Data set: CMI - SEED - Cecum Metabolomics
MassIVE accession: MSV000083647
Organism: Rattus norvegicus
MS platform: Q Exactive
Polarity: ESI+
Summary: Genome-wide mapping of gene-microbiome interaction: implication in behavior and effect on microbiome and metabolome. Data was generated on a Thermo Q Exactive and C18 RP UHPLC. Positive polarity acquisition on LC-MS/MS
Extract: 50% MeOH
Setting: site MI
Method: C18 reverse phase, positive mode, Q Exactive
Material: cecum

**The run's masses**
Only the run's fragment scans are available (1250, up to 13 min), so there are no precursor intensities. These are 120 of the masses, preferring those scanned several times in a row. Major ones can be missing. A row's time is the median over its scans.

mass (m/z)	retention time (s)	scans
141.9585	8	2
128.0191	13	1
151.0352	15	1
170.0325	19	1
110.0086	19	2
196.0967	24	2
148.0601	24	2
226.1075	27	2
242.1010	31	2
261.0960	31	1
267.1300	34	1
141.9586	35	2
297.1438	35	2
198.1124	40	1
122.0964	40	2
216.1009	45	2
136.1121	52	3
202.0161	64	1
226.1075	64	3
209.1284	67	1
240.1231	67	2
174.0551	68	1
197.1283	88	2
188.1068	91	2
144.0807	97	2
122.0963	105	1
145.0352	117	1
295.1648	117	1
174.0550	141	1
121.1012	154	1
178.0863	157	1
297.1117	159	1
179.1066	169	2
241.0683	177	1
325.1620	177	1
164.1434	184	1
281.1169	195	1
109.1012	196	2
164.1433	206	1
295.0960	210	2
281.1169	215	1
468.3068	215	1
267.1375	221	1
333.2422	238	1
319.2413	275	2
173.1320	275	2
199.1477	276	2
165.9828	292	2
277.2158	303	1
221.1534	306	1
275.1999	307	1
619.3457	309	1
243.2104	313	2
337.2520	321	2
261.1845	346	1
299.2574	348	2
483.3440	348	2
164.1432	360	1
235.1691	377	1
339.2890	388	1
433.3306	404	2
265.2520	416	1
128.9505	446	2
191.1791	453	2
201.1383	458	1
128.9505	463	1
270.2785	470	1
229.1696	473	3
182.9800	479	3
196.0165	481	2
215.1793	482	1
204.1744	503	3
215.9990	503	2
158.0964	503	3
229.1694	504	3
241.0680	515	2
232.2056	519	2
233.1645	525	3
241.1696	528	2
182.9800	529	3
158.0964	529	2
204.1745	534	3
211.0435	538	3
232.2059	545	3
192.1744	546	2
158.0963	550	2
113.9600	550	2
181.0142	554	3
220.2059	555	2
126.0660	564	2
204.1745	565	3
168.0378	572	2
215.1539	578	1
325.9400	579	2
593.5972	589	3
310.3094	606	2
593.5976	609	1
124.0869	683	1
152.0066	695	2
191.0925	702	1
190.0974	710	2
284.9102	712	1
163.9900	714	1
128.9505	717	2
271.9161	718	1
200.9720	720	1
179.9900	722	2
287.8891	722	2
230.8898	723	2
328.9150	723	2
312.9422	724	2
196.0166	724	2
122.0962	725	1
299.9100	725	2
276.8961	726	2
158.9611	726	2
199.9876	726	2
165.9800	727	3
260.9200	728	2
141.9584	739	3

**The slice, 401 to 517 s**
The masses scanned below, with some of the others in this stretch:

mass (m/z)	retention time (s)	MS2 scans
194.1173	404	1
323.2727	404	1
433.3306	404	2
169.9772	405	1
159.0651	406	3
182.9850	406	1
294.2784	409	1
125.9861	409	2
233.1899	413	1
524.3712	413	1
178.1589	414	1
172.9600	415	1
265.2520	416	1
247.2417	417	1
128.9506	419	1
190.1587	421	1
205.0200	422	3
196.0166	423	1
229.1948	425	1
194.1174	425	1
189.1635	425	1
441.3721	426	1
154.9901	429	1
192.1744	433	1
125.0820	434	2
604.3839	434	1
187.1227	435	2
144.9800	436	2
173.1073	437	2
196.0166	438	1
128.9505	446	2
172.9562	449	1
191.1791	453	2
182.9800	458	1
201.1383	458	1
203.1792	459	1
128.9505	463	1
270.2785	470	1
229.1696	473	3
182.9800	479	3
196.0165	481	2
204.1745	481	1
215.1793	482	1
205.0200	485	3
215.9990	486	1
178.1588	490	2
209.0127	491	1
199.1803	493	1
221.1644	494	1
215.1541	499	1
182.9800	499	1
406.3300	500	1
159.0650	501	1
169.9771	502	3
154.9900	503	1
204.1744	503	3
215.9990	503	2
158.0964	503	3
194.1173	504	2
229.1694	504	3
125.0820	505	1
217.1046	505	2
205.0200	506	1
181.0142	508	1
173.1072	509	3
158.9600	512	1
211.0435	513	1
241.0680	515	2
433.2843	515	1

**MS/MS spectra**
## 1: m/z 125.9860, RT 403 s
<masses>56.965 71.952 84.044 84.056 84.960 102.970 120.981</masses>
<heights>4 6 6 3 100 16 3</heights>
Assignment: Reads as calcium adduct ion (CaC3H4NO2+).

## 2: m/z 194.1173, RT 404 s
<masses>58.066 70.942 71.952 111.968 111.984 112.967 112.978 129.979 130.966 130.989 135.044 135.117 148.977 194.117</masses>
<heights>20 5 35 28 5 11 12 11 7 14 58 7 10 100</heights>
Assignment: Likely formula C11H16NO2 ([M]+, ion C11H16NO2+).

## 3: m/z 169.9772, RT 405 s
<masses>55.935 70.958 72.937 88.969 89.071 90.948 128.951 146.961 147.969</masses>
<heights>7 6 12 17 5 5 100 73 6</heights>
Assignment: Likely inorganic or metal-containing ion.

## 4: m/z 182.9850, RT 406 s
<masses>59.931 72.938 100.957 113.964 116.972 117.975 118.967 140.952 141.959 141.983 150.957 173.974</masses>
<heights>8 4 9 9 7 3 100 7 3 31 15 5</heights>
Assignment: Likely inorganic or metal-containing ion.

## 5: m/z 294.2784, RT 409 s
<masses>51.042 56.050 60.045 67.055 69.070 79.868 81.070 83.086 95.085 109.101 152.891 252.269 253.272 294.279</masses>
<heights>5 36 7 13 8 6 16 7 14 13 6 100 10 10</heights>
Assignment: Tentative composition C19H36NO+.
Ranked candidates for C19H37NO2 [M+H-H2O]+:
CCCCCCCCCCCCC=CC(O)C(C)NC(C)=O (in silico), p=10%
CCCCCCCCCCCCCC=CC(O)CNC(C)=O (in silico), p=4%
none of these, p=86%
Peak formulas, by exact mass:
294.279 C19H36NO+ (precursor)
252.269 C17H34N+ (C2H2O lost)
109.101 C8H13+
95.085 C7H11+
83.086 C6H11+
81.070 C6H9+
69.070 C5H9+
67.055 C5H7+
60.045 C2H6NO+
56.050 C3H6N+

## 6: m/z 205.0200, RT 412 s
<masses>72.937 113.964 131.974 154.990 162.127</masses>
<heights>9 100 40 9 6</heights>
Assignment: Likely inorganic or metal-containing ion.

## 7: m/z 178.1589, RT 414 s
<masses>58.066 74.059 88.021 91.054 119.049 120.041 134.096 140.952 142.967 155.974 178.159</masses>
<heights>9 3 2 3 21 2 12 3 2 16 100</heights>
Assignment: Tentative composition C12H20N+.

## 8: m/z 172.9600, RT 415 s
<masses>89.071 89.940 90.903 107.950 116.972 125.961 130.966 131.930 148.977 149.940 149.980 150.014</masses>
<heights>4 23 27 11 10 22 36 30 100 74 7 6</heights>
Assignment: Likely inorganic or metal-containing ion.

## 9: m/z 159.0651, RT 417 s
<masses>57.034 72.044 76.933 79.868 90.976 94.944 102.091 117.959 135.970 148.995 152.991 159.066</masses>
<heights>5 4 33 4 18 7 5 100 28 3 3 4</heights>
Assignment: Likely inorganic or metal-containing ion.

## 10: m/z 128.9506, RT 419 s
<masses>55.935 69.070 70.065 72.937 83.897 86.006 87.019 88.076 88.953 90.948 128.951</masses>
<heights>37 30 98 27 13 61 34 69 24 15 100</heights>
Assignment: Reads as iron adduct ion (FeC2H3NO2+). A better scan would help confirm this.

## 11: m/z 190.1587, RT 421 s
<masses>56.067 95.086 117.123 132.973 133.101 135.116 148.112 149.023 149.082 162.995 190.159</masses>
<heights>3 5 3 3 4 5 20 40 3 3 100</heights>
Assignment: The ion is C13H20N+. A better scan would help confirm this.

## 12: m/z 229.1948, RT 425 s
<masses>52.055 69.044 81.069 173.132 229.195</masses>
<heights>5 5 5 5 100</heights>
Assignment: Tentative composition C17H25+.
Peak formulas, by exact mass:
229.195 C17H25+ (precursor)
173.132 C13H17+ (C4H8 lost)
81.069 C6H9+

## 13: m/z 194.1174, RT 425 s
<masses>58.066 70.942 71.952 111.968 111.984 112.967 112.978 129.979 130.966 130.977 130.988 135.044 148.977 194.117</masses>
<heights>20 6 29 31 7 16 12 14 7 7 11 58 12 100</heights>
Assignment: Likely formula C11H16NO2 ([M]+, ion C11H16NO2+).

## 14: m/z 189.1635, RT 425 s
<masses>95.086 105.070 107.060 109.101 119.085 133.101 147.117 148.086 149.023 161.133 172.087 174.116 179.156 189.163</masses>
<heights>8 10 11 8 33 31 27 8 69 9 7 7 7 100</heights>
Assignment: The ion is C14H21+.
Ranked candidates for C14H22O [M+H-H2O]+:
C=C(C)C1CCC2(C)CCC(O)C=C2C1, p=6%
CC1=CC2(C=CC(C)O2)C(C(C)C)CC1, p=3%
7,7-dimethyl-6-methylidenetricyclo[6.2.1.01,5]undecan-3-ol, C=C1C2CC(O)CC23CCC(C3)C1(C)C, p=3%
none of these, p=88%
Peak formulas, by exact mass:
189.163 C14H21+ (precursor)
161.133 C12H17+ (C2H4 lost)
147.117 C11H15+ (C3H6 lost)
133.101 C10H13+ (C4H8 lost)
119.085 C9H11+ (C5H10 lost)
109.101 C8H13+ (C6H8 lost)
105.070 C8H9+ (C6H12 lost)
95.086 C7H11+ (C7H10 lost)

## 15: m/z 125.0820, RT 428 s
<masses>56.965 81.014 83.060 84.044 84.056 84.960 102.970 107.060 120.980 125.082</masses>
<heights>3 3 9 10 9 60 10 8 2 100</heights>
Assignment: Likely formula C5H8N4 ([M+H]+, ion C5H9N4+).

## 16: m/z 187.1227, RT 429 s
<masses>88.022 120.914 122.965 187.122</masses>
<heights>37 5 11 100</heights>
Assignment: Tentative composition C12H15N2+. A better scan would help confirm this.

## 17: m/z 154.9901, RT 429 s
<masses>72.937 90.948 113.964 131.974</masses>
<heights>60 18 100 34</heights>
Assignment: Likely inorganic or metal-containing ion.

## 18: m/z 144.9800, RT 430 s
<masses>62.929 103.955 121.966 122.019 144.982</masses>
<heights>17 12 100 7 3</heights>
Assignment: Likely inorganic or metal-containing ion.

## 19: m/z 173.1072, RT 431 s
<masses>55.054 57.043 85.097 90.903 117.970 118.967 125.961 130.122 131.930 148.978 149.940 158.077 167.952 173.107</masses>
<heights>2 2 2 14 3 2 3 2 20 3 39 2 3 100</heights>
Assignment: Likely inorganic or metal-containing ion.

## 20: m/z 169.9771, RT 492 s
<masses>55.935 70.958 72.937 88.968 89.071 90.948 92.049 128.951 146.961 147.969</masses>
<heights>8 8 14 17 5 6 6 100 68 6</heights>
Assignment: Likely inorganic or metal-containing ion.

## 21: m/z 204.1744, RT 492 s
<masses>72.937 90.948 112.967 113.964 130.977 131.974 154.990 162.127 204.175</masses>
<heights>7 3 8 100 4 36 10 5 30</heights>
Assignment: Tentative composition C14H22N+. The call may need more than this one scan. Much of the strong signal is not assigned to this ion.

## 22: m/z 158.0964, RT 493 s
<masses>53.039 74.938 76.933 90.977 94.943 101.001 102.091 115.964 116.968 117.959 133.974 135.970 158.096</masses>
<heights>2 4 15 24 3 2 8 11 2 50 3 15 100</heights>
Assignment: Likely inorganic or metal-containing ion.

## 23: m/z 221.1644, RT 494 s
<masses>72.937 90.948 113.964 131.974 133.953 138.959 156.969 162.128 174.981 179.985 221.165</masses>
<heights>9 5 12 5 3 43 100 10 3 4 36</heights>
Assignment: Likely inorganic or metal-containing ion.

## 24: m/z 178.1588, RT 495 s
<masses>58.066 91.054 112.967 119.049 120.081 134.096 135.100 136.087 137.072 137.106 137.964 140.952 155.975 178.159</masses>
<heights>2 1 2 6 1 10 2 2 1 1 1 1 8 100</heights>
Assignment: Tentative composition C12H20N+.

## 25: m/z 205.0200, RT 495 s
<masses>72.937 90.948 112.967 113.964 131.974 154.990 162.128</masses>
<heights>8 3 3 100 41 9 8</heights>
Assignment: Likely inorganic or metal-containing ion.

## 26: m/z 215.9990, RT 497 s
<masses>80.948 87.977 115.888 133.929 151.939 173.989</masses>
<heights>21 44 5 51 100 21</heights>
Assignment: Likely inorganic or metal-containing ion.

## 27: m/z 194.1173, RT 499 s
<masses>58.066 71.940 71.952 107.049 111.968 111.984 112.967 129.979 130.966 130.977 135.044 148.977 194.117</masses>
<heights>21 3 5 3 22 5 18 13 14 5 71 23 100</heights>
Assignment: Likely formula C11H16NO2 ([M]+, ion C11H16NO2+).
Ranked candidates for C11H16NO2 [M]+:
(4-carboxyphenyl)methyl-trimethylazanium, C[N+](C)(C)Cc1ccc(C(=O)O)cc1, p=53%
none of these, p=47%
Peak formulas, by exact mass:
194.117 C11H16NO2+ (precursor)
135.044 C8H7O2+ (C3H9N lost)
58.066 C3H8N+

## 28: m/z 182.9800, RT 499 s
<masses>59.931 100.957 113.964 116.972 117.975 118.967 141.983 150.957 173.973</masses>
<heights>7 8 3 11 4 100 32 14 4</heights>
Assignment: Likely inorganic or metal-containing ion.

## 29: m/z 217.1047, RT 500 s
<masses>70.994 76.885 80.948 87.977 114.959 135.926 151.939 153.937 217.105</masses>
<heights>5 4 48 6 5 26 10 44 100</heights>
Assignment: Likely inorganic or metal-containing ion.

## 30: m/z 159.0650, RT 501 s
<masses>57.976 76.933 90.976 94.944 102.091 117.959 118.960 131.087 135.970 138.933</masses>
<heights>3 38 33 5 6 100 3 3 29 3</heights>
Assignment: Likely inorganic or metal-containing ion. A better scan would help confirm this.

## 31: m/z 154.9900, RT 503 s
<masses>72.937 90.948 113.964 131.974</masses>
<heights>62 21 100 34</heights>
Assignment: Likely inorganic or metal-containing ion.

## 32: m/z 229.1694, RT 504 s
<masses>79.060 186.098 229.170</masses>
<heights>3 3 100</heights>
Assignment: Tentative composition C15H21N2+. A better scan would help confirm this.

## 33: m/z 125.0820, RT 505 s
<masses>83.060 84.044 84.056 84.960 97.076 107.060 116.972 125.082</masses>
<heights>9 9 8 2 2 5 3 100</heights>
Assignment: Tentative composition C5H9N4+.

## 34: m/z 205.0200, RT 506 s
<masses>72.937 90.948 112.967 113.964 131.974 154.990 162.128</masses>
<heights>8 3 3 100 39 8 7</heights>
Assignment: Likely inorganic or metal-containing ion.

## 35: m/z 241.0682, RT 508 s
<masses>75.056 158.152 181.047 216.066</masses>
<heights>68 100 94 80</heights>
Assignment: Tentative composition C9H14NaO6+.

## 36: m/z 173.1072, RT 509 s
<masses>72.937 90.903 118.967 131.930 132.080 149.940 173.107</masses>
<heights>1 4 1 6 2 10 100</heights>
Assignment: Likely inorganic or metal-containing ion.

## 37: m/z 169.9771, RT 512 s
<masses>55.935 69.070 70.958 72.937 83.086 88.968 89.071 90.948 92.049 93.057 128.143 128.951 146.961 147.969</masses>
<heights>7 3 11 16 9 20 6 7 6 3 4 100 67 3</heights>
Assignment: Likely inorganic or metal-containing ion.

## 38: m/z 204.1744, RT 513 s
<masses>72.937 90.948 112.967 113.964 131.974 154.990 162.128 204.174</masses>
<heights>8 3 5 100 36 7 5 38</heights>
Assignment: Tentative composition C14H22N+. The call may need more than this one scan. Much of the strong signal is not assigned to this ion.

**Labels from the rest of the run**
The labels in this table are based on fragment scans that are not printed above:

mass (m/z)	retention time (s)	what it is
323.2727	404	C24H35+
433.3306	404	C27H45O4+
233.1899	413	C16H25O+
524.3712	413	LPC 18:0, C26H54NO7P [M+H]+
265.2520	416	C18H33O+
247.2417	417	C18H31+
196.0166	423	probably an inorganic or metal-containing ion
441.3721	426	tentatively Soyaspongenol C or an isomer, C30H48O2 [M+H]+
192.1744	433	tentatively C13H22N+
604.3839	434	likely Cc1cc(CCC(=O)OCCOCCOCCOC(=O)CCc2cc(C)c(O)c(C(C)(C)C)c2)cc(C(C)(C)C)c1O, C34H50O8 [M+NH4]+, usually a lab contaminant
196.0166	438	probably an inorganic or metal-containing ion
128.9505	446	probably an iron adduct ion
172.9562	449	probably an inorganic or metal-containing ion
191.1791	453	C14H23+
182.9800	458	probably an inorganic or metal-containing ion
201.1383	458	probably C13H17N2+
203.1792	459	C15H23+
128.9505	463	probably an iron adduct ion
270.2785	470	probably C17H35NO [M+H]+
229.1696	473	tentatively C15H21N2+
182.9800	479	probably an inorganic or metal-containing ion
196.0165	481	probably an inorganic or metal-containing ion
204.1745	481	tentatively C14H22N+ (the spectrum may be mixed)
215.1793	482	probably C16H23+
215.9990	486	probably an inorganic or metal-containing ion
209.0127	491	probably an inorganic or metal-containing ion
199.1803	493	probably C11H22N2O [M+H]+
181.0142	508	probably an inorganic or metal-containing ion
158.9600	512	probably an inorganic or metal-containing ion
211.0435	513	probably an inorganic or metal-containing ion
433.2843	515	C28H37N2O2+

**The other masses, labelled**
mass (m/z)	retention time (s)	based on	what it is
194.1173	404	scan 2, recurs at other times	probably C11H16NO2 [M]+ (perhaps background, or a peak's tail)
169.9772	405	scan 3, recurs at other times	probably an inorganic or metal-containing ion (perhaps background, or a peak's tail)
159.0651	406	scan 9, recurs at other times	probably an inorganic or metal-containing ion (perhaps background, or a peak's tail)
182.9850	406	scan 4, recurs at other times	probably an inorganic or metal-containing ion (perhaps background, or a peak's tail)
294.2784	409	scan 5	tentatively C19H36NO+
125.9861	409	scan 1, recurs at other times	probably a calcium adduct ion (perhaps background, or a peak's tail)
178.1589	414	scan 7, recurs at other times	tentatively C12H20N+ (perhaps background, or a peak's tail)
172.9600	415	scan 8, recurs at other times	probably an inorganic or metal-containing ion (perhaps background, or a peak's tail)
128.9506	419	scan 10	probably an iron adduct ion
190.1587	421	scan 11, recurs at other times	probably C13H20N+ (perhaps background, or a peak's tail)
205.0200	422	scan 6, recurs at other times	probably an inorganic or metal-containing ion (perhaps background, or a peak's tail)
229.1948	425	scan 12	tentatively C17H25+
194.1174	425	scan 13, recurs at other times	probably C11H16NO2 [M]+ (perhaps background, or a peak's tail)
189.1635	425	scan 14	C14H21+
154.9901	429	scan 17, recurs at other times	probably an inorganic or metal-containing ion (perhaps background, or a peak's tail)
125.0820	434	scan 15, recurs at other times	probably C5H8N4 [M+H]+ (perhaps background, or a peak's tail)
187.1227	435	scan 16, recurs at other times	tentatively C12H15N2+ (perhaps background, or a peak's tail)
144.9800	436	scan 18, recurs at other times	probably an inorganic or metal-containing ion (perhaps background, or a peak's tail)
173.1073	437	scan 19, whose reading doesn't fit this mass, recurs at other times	no label (perhaps background, or a peak's tail)
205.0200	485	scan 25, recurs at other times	probably an inorganic or metal-containing ion (perhaps background, or a peak's tail)
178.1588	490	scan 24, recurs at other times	tentatively C12H20N+ (perhaps background, or a peak's tail)
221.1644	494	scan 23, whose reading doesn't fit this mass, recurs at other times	no label (perhaps background, or a peak's tail)
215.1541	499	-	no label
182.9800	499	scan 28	probably an inorganic or metal-containing ion
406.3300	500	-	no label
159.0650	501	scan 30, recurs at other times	probably an inorganic or metal-containing ion (perhaps background, or a peak's tail)
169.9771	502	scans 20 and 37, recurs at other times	probably an inorganic or metal-containing ion (perhaps background, or a peak's tail)
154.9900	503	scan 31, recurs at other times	probably an inorganic or metal-containing ion (perhaps background, or a peak's tail)
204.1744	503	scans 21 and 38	tentatively C14H22N+ (the spectrum may be mixed)
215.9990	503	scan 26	probably an inorganic or metal-containing ion
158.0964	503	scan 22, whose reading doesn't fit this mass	no label
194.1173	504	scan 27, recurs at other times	probably C11H16NO2 [M]+ (perhaps background, or a peak's tail)
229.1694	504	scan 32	tentatively C15H21N2+
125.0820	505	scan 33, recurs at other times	tentatively C5H9N4+ (perhaps background, or a peak's tail)
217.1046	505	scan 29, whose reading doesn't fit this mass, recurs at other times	no label (perhaps background, or a peak's tail)
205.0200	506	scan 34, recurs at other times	probably an inorganic or metal-containing ion (perhaps background, or a peak's tail)
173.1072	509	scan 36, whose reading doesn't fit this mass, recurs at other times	no label (perhaps background, or a peak's tail)
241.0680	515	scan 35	tentatively C9H14NaO6+